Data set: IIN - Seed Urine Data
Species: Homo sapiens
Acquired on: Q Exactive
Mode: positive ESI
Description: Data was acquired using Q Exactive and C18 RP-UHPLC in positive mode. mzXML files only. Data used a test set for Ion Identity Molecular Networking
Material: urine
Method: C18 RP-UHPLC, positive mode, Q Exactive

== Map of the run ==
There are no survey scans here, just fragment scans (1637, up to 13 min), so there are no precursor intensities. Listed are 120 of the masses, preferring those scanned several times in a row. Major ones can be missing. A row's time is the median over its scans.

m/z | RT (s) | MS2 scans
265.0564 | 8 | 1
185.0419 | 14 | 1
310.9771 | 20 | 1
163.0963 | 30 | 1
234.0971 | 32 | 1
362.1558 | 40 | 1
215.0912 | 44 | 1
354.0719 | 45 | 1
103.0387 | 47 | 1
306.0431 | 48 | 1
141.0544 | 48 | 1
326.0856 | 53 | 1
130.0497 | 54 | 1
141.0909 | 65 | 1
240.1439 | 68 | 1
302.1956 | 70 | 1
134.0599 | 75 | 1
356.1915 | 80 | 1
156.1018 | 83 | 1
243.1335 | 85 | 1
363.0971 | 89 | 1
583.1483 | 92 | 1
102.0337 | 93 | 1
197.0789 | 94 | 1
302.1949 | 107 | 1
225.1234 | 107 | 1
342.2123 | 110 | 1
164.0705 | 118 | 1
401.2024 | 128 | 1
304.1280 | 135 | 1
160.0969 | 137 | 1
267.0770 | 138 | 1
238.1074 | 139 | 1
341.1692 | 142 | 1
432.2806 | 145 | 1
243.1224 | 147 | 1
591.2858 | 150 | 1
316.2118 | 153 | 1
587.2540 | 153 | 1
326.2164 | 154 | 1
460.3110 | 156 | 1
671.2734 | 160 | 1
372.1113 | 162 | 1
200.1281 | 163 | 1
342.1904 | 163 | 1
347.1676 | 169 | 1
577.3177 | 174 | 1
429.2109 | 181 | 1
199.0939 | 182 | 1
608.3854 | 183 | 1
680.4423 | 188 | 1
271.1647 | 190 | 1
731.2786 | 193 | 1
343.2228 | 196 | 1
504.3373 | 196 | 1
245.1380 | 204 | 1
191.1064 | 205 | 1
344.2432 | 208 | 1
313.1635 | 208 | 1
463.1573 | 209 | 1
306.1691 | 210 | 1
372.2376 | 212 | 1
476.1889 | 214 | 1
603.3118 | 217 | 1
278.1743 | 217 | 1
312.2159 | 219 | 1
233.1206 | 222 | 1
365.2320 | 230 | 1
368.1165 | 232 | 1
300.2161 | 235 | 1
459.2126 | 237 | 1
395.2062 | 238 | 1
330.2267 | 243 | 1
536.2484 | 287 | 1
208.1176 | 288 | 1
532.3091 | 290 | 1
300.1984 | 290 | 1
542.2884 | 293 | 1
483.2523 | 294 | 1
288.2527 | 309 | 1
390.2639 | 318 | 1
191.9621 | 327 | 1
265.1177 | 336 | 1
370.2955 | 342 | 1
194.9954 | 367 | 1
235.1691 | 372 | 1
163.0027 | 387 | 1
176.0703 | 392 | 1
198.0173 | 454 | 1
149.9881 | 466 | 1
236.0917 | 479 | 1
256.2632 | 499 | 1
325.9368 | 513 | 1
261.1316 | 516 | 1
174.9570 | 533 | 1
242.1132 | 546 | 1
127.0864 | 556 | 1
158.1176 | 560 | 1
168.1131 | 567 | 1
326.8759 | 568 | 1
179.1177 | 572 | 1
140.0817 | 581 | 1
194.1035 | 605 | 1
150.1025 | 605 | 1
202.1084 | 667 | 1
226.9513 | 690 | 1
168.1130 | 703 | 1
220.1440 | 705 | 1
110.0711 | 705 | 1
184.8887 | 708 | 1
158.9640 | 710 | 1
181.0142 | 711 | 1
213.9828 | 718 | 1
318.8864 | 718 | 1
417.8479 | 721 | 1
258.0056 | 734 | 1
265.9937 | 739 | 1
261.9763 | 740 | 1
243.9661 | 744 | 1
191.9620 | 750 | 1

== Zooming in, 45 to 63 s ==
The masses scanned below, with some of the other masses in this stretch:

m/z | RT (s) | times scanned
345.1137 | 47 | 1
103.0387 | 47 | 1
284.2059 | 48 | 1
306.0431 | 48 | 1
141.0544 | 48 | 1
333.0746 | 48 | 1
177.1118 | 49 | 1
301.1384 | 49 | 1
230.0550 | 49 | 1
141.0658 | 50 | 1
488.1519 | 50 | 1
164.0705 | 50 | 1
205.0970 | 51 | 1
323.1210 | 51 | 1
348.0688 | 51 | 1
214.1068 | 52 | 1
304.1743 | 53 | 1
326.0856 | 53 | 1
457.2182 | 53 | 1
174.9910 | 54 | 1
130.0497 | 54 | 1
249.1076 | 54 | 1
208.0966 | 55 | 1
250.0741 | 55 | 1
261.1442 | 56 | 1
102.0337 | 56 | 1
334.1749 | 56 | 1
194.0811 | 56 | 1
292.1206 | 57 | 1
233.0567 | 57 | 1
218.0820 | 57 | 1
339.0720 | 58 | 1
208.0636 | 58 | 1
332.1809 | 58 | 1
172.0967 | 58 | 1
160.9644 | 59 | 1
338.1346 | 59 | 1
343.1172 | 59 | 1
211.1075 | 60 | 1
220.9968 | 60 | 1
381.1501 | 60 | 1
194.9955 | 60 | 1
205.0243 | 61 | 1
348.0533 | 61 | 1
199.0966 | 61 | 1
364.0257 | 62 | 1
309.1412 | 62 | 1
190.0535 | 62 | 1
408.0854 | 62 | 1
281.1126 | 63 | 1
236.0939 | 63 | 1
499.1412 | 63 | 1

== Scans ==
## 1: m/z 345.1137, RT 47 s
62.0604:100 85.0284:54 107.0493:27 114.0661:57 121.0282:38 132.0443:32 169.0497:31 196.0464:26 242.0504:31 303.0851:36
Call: Fragments with one fitting formula: 114.0661 C4H8N3O+, 107.0493 C7H7O+, 85.0284 C4H5O2+, 62.0604 C2H8NO+.

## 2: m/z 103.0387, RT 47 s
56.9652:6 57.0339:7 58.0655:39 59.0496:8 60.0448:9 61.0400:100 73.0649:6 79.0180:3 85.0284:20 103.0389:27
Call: Best ion formula, uncertain: C4H7O3+. May be an in-source fragment. Some main peaks are unassigned, so the spectrum may be mixed.

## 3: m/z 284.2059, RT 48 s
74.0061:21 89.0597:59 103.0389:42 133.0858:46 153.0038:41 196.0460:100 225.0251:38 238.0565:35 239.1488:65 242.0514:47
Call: The ion is C12H30NO6+. A better scan would help confirm this. Some main peaks are unassigned, so the spectrum may be mixed.

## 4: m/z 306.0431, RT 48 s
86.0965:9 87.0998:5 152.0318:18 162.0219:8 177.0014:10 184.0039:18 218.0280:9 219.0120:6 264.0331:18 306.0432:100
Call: Best ion formula, uncertain: C9H17NNaO5S2+. Another ion of the same compound would help confirm this. Confidence 0.52.
Fragment ions:
- 306.0432 C9H17NNaO5S2+ precursor
- 264.0331 C7H15NNaO4S2+ (C2H2O lost)
- 219.0120 C6H12NaO3S2+ (C3H5NO2 lost)
- 218.0280 C6H13NNaO2S2+ (C3H4O3 lost)
- 184.0039 C5H7NNaO3S+ (C4H10O2S lost)
- 177.0014 C4H10NaO2S2+ (C5H7NO3 lost)
- 162.0219 C5H8NO3S+ (C4H9NaO2S lost)
- 152.0318 C5H7NNaO3+ (C4H10O2S2 lost)
- 86.0965 C5H12N+

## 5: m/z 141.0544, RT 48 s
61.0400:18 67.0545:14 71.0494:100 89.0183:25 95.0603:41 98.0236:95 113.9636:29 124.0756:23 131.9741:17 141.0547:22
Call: Best ion formula, uncertain: C7H9O3+. Some main peaks are unassigned, so the spectrum may be mixed.

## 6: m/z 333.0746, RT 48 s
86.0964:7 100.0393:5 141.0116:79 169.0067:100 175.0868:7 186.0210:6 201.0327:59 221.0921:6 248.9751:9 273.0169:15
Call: [M+H]+ of C12H16N2O7S; a weak lead is COC(=O)Cc1cn(C2OC(CO)C(O)C2O)c(=S)[nH]c1=O or something close to it. Confidence 0.51. Class: Pyrimidine nucleosides.
Ranked candidates:
- COC(=O)Cc1cn(C2OC(CO)C(O)C2O)c(=S)[nH]c1=O as [M+H]+ (38%)
- COC(=O)Cc1cn(C2OC(CO)C(O)C2O)c(=O)[nH]c1=S as [M+H]+ (7%)
- COC(=O)CSc1[nH]c(=O)cc[n+]1C1OC(CO)C(O)C1O as [M+H]+ (4%)
- something else (51%)
Fragment ions:
- 273.0169 C9H9N2O6S+ (C3H8O lost)
- 221.0921 C11H13N2O3+ (CH4O4S lost)
- 201.0327 C7H9N2O3S+ (C5H8O4 lost)
- 186.0210 C7H8NO3S+ (C5H9NO4 lost)
- 175.0868 C10H11N2O+ (C2H6O6S lost)
- 169.0067 C6H5N2O2S+ (C6H12O5 lost)
- 141.0116 C5H5N2OS+ (C7H12O6 lost)
- 100.0393 C4H6NO2+
- 86.0964 C5H12N+

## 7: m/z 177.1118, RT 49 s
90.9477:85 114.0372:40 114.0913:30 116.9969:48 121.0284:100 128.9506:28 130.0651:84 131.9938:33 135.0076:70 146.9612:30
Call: Best ion formula, uncertain: C8H17O4+. Some main peaks are unassigned, so the spectrum may be mixed.

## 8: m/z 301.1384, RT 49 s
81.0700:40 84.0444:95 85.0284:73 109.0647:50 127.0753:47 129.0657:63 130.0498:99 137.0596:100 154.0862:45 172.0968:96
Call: Ion C13H21N2O6+, likely [M+H]+ of C13H20N2O6; structure open. Confidence 0.94. Class: Carboxylic acids and derivatives.
Fragment ions:
- 172.0968 C8H14NO3+ (C5H7NO3 lost)
- 154.0862 C8H12NO2+ (C5H9NO4 lost)
- 137.0596 C8H9O2+ (C5H12N2O4 lost)
- 130.0498 C5H8NO3+ (C8H13NO3 lost)
- 129.0657 C5H9N2O2+ (C8H12O4 lost)
- 127.0753 C7H11O2+ (C6H10N2O4 lost)
- 109.0647 C7H9O+ (C6H12N2O5 lost)
- 85.0284 C4H5O2+
- 84.0444 C4H6NO+
- 81.0700 C6H9+

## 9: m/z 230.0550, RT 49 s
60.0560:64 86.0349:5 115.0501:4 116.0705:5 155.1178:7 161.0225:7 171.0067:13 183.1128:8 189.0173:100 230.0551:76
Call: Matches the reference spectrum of Amiloride. Formula C6H8ClN7O, ion [M+H]+, structure N=C(N)NC(=O)c1nc(Cl)c(N)nc1N. Belongs to Organoheterocyclic compounds > Diazines.
Fragment ions:
- 230.0551 C6H9ClN7O+ precursor
- 171.0067 C5H4ClN4O+ (CH5N3 lost)
- 161.0225 C4H6ClN4O+ (C2H3N3 lost)

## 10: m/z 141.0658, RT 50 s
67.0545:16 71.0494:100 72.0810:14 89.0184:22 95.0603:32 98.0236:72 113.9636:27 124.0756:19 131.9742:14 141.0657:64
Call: Ion C6H9N2O2+, likely [M+H]+ of C6H8N2O2; structure open. Confidence 0.87.
Fragment ions:
- 141.0657 C6H9N2O2+ precursor
- 98.0236 C4H4NO2+ (C2H5N lost)
- 95.0603 C5H7N2+ (CH2O2 lost)
- 71.0494 C4H7O+ (C2H2N2O lost)
- 67.0545 C5H7+ (CH2N2O2 lost)

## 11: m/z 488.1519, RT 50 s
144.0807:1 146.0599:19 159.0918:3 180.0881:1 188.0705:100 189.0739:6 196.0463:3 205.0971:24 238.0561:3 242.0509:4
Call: No annotation.

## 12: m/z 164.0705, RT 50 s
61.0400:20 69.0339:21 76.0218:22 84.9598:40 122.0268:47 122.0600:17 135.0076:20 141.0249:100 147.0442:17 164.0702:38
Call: The ion is C9H10NO2+. A better scan would help confirm this. Some main peaks are unassigned, so the spectrum may be mixed.

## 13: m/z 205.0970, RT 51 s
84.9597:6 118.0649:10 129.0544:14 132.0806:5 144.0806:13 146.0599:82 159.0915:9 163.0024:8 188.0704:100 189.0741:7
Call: [M+H]+ of Tryptophan (C11H12N2O2); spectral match. NC(Cc1c[nH]c2ccccc12)C(=O)O Ambiguous: O=C(O)CNCc1c[nH]c2ccccc12 fits too. Belongs to Organoheterocyclic compounds > Indoles and derivatives.
Fragment ions:
- 188.0704 C11H10NO2+ (NH3 lost)
- 159.0915 C10H11N2+ (CH2O2 lost)
- 146.0599 C9H8NO+ (C2H5NO lost)
- 144.0806 C10H10N+ (CH3NO2 lost)
- 132.0806 C9H10N+ (C2H3NO2 lost)
- 118.0649 C8H8N+ (C3H5NO2 lost)

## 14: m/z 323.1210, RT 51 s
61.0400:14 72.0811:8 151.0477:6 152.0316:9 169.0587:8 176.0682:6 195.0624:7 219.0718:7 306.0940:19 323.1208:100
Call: Elutes with scan 8, and the two masses fit one molecule, C13H20N2O6, as [M+H]+ there and [M+Na]+ here. So this ion is probably C13H20N2NaO6+.
Fragment ions:
- 323.1208 C13H20N2NaO6+ precursor
- 306.0940 C13H17NNaO6+ (NH3 lost)
- 195.0624 C8H12NaO4+ (C5H8N2O2 lost)
- 176.0682 C8H11NNaO2+ (C5H9NO4 lost)
- 169.0587 C5H10N2NaO3+ (C8H10O3 lost)
- 152.0316 C5H7NNaO3+ (C8H13NO3 lost)
- 151.0477 C5H8N2NaO2+ (C8H12O4 lost)
- 72.0811 C4H10N+

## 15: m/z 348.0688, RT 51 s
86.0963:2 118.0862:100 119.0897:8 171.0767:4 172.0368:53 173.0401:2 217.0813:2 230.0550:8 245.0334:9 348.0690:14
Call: Best ion formula, uncertain: C14H15NNaO8+. A better scan would help confirm this.

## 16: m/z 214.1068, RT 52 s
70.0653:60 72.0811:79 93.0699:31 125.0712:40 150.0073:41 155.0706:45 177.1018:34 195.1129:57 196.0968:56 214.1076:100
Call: The ion is C10H16NO4+. Confidence 0.91.
Fragment ions:
- 214.1076 C10H16NO4+ precursor
- 196.0968 C10H14NO3+ (H2O lost)
- 155.0706 C8H11O3+ (C2H5NO lost)
- 93.0699 C7H9+ (C3H7NO4 lost)
- 72.0811 C4H10N+ (C6H6O4 lost)
- 70.0653 C4H8N+ (C6H8O4 lost)

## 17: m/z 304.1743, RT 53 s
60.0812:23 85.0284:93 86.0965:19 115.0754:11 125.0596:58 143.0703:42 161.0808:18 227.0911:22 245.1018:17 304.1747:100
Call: Level 3: CAR 7:1;O2 | C14H25NO6 | [M+H]+.
Fragment ions:
- 304.1747 C14H26NO6+ precursor
- 245.1018 C11H17O6+ (C3H9N lost)
- 227.0911 C11H15O5+
- 161.0808 C7H13O4+ (C7H13NO2 lost)
- 143.0703 C7H11O3+ (C7H15NO3 lost)
- 125.0596 C7H9O2+ (C7H17NO4 lost)
- 115.0754 C6H11O2+ (C8H15NO4 lost)
- 86.0965 C5H12N+
- 85.0284 C4H5O2+
- 60.0812 C3H10N+

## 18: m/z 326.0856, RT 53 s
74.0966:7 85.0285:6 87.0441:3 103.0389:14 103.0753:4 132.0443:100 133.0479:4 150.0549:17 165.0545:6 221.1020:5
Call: Best ion formula, uncertain: C14H16NO8+. Confidence 0.64.
Fragment ions:
- 165.0545 C9H9O3+ (C5H7NO5 lost)
- 150.0549 C8H8NO2+ (C6H8O6 lost)
- 132.0443 C8H6NO+ (C6H10O7 lost)
- 103.0753 C5H11O2+
- 103.0389 C4H7O3+
- 85.0285 C4H5O2+

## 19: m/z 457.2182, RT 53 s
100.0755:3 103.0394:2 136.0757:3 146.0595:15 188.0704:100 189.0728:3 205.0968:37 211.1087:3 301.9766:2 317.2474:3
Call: No annotation.

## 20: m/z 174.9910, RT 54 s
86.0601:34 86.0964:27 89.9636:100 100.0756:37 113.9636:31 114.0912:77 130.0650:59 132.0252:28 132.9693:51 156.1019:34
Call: Reads as inorganic or metal-containing ion. A better scan would help confirm this. Confidence 0.78.

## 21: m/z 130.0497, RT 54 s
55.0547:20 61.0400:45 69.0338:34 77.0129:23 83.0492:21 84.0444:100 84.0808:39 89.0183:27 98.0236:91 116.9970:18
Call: The ion is C5H8NO3+. May be an in-source fragment.

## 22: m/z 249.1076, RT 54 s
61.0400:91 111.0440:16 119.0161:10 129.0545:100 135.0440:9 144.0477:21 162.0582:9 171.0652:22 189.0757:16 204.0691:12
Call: Ion C9H17N2O6+, likely [M+H]+ of C9H16N2O6; structure open. Confidence 0.73.
Fragment ions:
- 189.0757 C8H13O5+ (CH4N2O lost)
- 171.0652 C8H11O4+ (CH6N2O2 lost)
- 135.0440 C8H7O2+
- 129.0545 C6H9O3+ (C3H8N2O3 lost)
- 111.0440 C6H7O2+ (C3H10N2O4 lost)

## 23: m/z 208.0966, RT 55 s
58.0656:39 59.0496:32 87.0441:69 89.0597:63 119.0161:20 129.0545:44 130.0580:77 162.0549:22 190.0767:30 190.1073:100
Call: Ion C11H14NO3+, likely [M+H]+ of C11H13NO3; structure open.

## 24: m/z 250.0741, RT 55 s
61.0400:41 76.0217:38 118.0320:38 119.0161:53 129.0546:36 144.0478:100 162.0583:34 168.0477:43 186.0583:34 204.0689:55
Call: Ion C9H16NO5S+, likely [M+H]+ of C9H15NO5S; structure open. Confidence 0.96. Class: Carboxylic acids and derivatives.
Ranked candidates for C9H15NO5S [M+H]+:
- CC(=O)NC(CSCC(C)C(=O)O)C(=O)O (35%)
- 3-[(2R)-2-acetamido-2-carboxyethyl]sulfanylbutanoic acid, CC(=O)NC(CSC(C)CC(=O)O)C(=O)O (26%)
- something else (39%)
Fragment ions:
- 204.0689 C8H14NO3S+ (CH2O2 lost)
- 186.0583 C8H12NO2S+ (CH2O2 + H2O lost)
- 168.0477 C8H10NOS+
- 162.0583 C6H12NO2S+ (C3H4O3 lost)
- 144.0478 C6H10NOS+ (C3H6O4 lost)
- 129.0546 C6H9O3+ (C3H7NO2S lost)
- 119.0161 C4H7O2S+ (C5H9NO3 lost)
- 118.0320 C4H8NOS+ (C5H8O4 lost)
- 76.0217 C2H6NS+ (C7H10O5 lost)

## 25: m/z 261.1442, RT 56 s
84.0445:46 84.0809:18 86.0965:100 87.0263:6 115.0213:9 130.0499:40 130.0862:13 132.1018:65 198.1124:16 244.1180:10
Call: [M+H]+ of gamma-Glutamylleucine (C11H20N2O5); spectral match. CC(C)CC(NC(=O)CCC(N)C(=O)O)C(=O)O No standard was run, so an isomer is possible. Belongs to Organic acids and derivatives / Carboxylic acids and derivatives.
Fragment ions:
- 244.1180 C11H18NO5+ (NH3 lost)
- 198.1124 C10H16NO3+ (CH5NO2 lost)
- 132.1018 C6H14NO2+ (C5H7NO3 lost)
- 130.0499 C5H8NO3+ (C6H13NO2 lost)
- 86.0965 C5H12N+ (C6H9NO5 lost)
- 84.0445 C4H6NO+ (C7H15NO4 lost)

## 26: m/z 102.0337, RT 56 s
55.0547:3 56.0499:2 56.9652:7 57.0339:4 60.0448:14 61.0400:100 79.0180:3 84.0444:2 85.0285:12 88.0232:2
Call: Unknown.

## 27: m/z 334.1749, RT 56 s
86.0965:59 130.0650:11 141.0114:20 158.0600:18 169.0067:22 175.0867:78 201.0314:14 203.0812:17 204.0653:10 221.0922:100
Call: Reads as calcium adduct ion (CaC11H31N2O5Na+). Confidence 0.54.

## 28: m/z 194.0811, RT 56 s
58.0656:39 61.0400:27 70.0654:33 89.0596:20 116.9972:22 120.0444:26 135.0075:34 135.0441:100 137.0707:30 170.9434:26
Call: The ion is C10H12NO3+. Confidence 0.99.
Fragment ions:
- 135.0441 C8H7O2+ (C2H5NO lost)
- 120.0444 C7H6NO+ (C3H6O2 lost)
- 89.0596 C4H9O2+ (C6H3NO lost)
- 70.0654 C4H8N+ (C6H4O3 lost)
- 58.0656 C3H8N+ (C7H4O3 lost)

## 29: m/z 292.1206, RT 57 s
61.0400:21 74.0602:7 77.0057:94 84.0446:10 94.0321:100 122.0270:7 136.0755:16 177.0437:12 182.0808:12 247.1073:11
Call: Fragments with one fitting formula: 84.0446 C4H6NO+, 74.0602 C3H8NO+. Candidate ion formulas, none certain: C12H22NO5S+, score 0.27.

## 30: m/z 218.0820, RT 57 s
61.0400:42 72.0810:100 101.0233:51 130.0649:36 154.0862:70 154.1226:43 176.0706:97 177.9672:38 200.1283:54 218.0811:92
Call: Best ion formula, uncertain: C12H12NO3+. A better scan would help confirm this.

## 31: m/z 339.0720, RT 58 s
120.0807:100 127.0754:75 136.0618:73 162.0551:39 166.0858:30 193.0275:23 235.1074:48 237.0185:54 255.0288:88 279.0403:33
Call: Fragments with one fitting formula: 127.0754 C7H11O2+, 120.0807 C8H10N+. Commonly read as 120.0807 (phenylalanine immonium), though other structures fit.

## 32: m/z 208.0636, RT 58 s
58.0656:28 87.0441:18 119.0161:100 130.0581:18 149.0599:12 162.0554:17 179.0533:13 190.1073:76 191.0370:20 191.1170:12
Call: Ion C7H14NO4S+, likely [M+H]+ of C7H13NO4S; structure open. Confidence 0.90. Class: Carboxylic acids and derivatives.
Ranked candidates for C7H13NO4S [M+H]+:
- Isobuteine, CC(CSCC(N)C(=O)O)C(=O)O (7%)
- 2-[2-(carboxymethylsulfanyl)ethylamino]propanoic acid, CC(NCCSCC(=O)O)C(=O)O (3%)
- something else (90%)
Fragment ions:
- 191.0370 C7H11O4S+ (NH3 lost)
- 119.0161 C4H7O2S+ (C3H7NO2 lost)
- 87.0441 C4H7O2+ (C3H7NO2S lost)
- 58.0656 C3H8N+ (C4H6O4S lost)

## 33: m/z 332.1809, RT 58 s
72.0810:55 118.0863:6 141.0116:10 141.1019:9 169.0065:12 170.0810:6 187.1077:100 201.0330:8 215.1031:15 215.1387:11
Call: [M+H]+ of C14H25N3O6; a weak lead is Asp-Val-Val, CC(C)C(NC(=O)C(NC(=O)C(N)CC(=O)O)C(C)C)C(=O)O or something close to it. Confidence 0.51.
Ranked candidates for C14H25N3O6 [M+H]+:
- Asp-Val-Val, CC(C)C(NC(=O)C(NC(=O)C(N)CC(=O)O)C(C)C)C(=O)O (15%)
- Val-Asp-Val, CC(C)C(N)C(=O)NC(CC(=O)O)C(=O)NC(C(=O)O)C(C)C (3%)
- something else (82%)
Fragment ions:
- 215.1387 C10H19N2O3+ (C4H7NO3 lost)
- 215.1031 C9H15N2O4+ (C5H11NO2 lost)
- 187.1077 C8H15N2O3+ (C6H11NO3 lost)
- 170.0810 C8H12NO3+ (C6H14N2O3 lost)
- 141.1019 C7H13N2O+ (C7H13NO5 lost)
- 118.0863 C5H12NO2+
- 72.0810 C4H10N+

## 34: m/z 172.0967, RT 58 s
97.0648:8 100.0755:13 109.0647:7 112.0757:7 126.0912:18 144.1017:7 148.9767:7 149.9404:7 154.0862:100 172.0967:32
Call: The ion is C8H14NO3+. Confidence 1.00.
Fragment ions:
- 172.0967 C8H14NO3+ precursor
- 154.0862 C8H12NO2+ (H2O lost)
- 144.1017 C7H14NO2+ (CO lost)
- 126.0912 C7H12NO+ (CH2O2 lost)
- 112.0757 C6H10NO+ (C2H4O2 lost)
- 109.0647 C7H9O+ (CH5NO2 lost)
- 100.0755 C5H10NO+ (C3H4O2 lost)
- 97.0648 C6H9O+ (C2H5NO2 lost)

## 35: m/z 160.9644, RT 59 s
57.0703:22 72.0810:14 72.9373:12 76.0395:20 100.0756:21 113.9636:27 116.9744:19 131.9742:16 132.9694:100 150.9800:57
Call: Neutral losses: CO to 132.9694, CO2 to 116.9744.

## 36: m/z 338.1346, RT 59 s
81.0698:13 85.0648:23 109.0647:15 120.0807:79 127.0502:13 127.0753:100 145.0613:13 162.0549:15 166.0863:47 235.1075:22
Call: [M+H]+ of C15H19N3O6; a weak lead is Asp-Gly-Phe, NC(CC(=O)O)C(=O)NCC(=O)NC(Cc1ccccc1)C(=O)O or something close to it. Confidence 0.51.
Ranked candidates for C15H19N3O6 [M+H]+:
- Asp-Gly-Phe, NC(CC(=O)O)C(=O)NCC(=O)NC(Cc1ccccc1)C(=O)O (22%)
- something else (78%)
Fragment ions:
- 235.1075 C12H15N2O3+ (C3H5NO3 lost)
- 166.0863 C9H12NO2+ (C6H8N2O4 lost)
- 162.0549 C9H8NO2+ (C6H12N2O4 lost)
- 145.0613 C5H9N2O3+ (C10H11NO3 lost)
- 127.0753 C7H11O2+
- 127.0502 C5H7N2O2+
- 120.0807 C8H10N+
- 109.0647 C7H9O+
- 85.0648 C5H9O+
- 81.0698 C6H9+

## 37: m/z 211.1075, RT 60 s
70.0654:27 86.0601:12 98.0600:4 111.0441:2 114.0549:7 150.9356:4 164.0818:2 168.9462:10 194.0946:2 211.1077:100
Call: [M+H]+ of C10H14N2O3; a weak lead is Cyclic-Pro-hyp, O=C1C2CC(O)CN2C(=O)C2CCCN12 or something close to it. Confidence 0.61. Class: Carboxylic acids and derivatives.
Fragment ions:
- 211.1077 C10H15N2O3+ precursor
- 114.0549 C5H8NO2+ (C5H7NO lost)
- 111.0441 C6H7O2+ (C4H8N2O lost)
- 98.0600 C5H8NO+ (C5H7NO2 lost)
- 86.0601 C4H8NO+ (C6H7NO2 lost)
- 70.0654 C4H8N+ (C6H7NO3 lost)

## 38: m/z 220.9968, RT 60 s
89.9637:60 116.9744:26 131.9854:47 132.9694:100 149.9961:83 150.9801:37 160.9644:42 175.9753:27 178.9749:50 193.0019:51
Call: Reads as inorganic or metal-containing ion. Confidence 0.80.

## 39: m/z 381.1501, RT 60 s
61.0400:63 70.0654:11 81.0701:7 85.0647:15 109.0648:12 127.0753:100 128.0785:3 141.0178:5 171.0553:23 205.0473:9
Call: Fragments with one fitting formula: 127.0753 C7H11O2+, 109.0648 C7H9O+, 85.0647 C5H9O+, 81.0701 C6H9+, 70.0654 C4H8N+. Candidate ion formulas, none certain: C15H29N2O5S2+, score 0.08.

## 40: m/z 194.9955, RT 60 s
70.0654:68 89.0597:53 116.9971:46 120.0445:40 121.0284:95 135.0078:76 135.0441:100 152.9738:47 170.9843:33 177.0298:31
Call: Reads as calcium adduct ion (CaC2H8N4O2Cl+). Confidence 0.63.

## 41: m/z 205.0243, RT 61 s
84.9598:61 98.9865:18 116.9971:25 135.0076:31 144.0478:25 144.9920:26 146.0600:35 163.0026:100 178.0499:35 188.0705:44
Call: Reads as calcium adduct ion (CaC3H9N4O4+). Confidence 0.65.

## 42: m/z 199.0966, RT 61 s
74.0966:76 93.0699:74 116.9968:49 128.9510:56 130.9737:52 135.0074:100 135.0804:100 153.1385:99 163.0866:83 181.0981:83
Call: Neutral losses: CH2O2 + H2O to 135.0804. Fragments with one fitting formula: 135.0804 C9H11O+, 93.0699 C7H9+.

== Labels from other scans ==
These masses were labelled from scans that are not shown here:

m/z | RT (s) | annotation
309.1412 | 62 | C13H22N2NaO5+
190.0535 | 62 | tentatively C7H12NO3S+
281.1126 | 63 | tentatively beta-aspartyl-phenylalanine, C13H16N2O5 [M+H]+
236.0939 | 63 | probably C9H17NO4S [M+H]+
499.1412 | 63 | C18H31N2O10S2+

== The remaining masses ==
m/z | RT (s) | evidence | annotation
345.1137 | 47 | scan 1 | no label
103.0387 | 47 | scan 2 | tentatively C4H7O3+ (the spectrum may be mixed)
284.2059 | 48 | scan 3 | probably C12H30NO6+ (the spectrum may be mixed)
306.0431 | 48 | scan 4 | tentatively C9H17NNaO5S2+
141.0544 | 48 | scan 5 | tentatively C7H9O3+ (the spectrum may be mixed)
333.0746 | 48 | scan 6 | tentatively COC(=O)Cc1cn(C2OC(CO)C(O)C2O)c(=S)[nH]c1=O or an isomer, C12H16N2O7S [M+H]+
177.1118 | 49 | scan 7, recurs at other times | tentatively C8H17O4+ (the spectrum may be mixed) (perhaps background, or a peak's tail)
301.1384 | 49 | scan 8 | probably C13H20N2O6 [M+H]+
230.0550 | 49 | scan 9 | putatively Amiloride, C6H8ClN7O [M+H]+
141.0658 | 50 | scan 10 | probably C6H8N2O2 [M+H]+
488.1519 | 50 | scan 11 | no label
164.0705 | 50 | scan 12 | probably C9H10NO2+ (the spectrum may be mixed)
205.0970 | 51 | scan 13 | putatively Tryptophan or an isomer, C11H12N2O2 [M+H]+
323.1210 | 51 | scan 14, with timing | probably [M+Na]+ of the molecule that gives 301.1384 (C13H20N2O6)
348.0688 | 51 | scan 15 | tentatively C14H15NNaO8+
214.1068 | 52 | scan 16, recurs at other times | C10H16NO4+ (perhaps background, or a peak's tail)
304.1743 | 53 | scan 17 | CAR 7:1;O2, C14H25NO6 [M+H]+
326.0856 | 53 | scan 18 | tentatively C14H16NO8+
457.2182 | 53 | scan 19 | no label
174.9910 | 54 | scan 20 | probably an inorganic or metal-containing ion
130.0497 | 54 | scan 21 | probably C5H8NO3+
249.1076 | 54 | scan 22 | probably C9H16N2O6 [M+H]+
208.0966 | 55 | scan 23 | probably C11H13NO3 [M+H]+
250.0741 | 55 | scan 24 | probably C9H15NO5S [M+H]+
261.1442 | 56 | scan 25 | putatively gamma-Glutamylleucine or an isomer, C11H20N2O5 [M+H]+
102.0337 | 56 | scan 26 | no label
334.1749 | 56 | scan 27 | probably a calcium adduct ion
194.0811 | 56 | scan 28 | C10H12NO3+
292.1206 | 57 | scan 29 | no label
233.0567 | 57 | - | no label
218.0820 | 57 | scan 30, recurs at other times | tentatively C12H12NO3+ (perhaps background, or a peak's tail)
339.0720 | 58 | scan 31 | no label
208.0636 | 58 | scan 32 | probably C7H13NO4S [M+H]+
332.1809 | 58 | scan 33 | tentatively Asp-Val-Val or an isomer, C14H25N3O6 [M+H]+
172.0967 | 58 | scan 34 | C8H14NO3+
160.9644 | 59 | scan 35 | no label
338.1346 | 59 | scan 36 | tentatively Asp-Gly-Phe or an isomer, C15H19N3O6 [M+H]+
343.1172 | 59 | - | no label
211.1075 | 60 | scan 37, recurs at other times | tentatively Cyclic-Pro-hyp or an isomer, C10H14N2O3 [M+H]+ (perhaps background, or a peak's tail)
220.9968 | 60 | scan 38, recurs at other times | probably an inorganic or metal-containing ion (perhaps background, or a peak's tail)
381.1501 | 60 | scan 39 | no label
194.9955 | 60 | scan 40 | probably a calcium adduct ion
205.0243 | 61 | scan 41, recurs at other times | probably a calcium adduct ion (perhaps background, or a peak's tail)
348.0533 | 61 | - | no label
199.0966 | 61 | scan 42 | no label
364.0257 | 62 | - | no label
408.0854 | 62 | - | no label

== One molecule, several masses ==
- At 49 s, 2 masses probably come from one molecule, C13H20N2O6: 301.1384 [M+H]+ and 323.1210 [M+Na]+.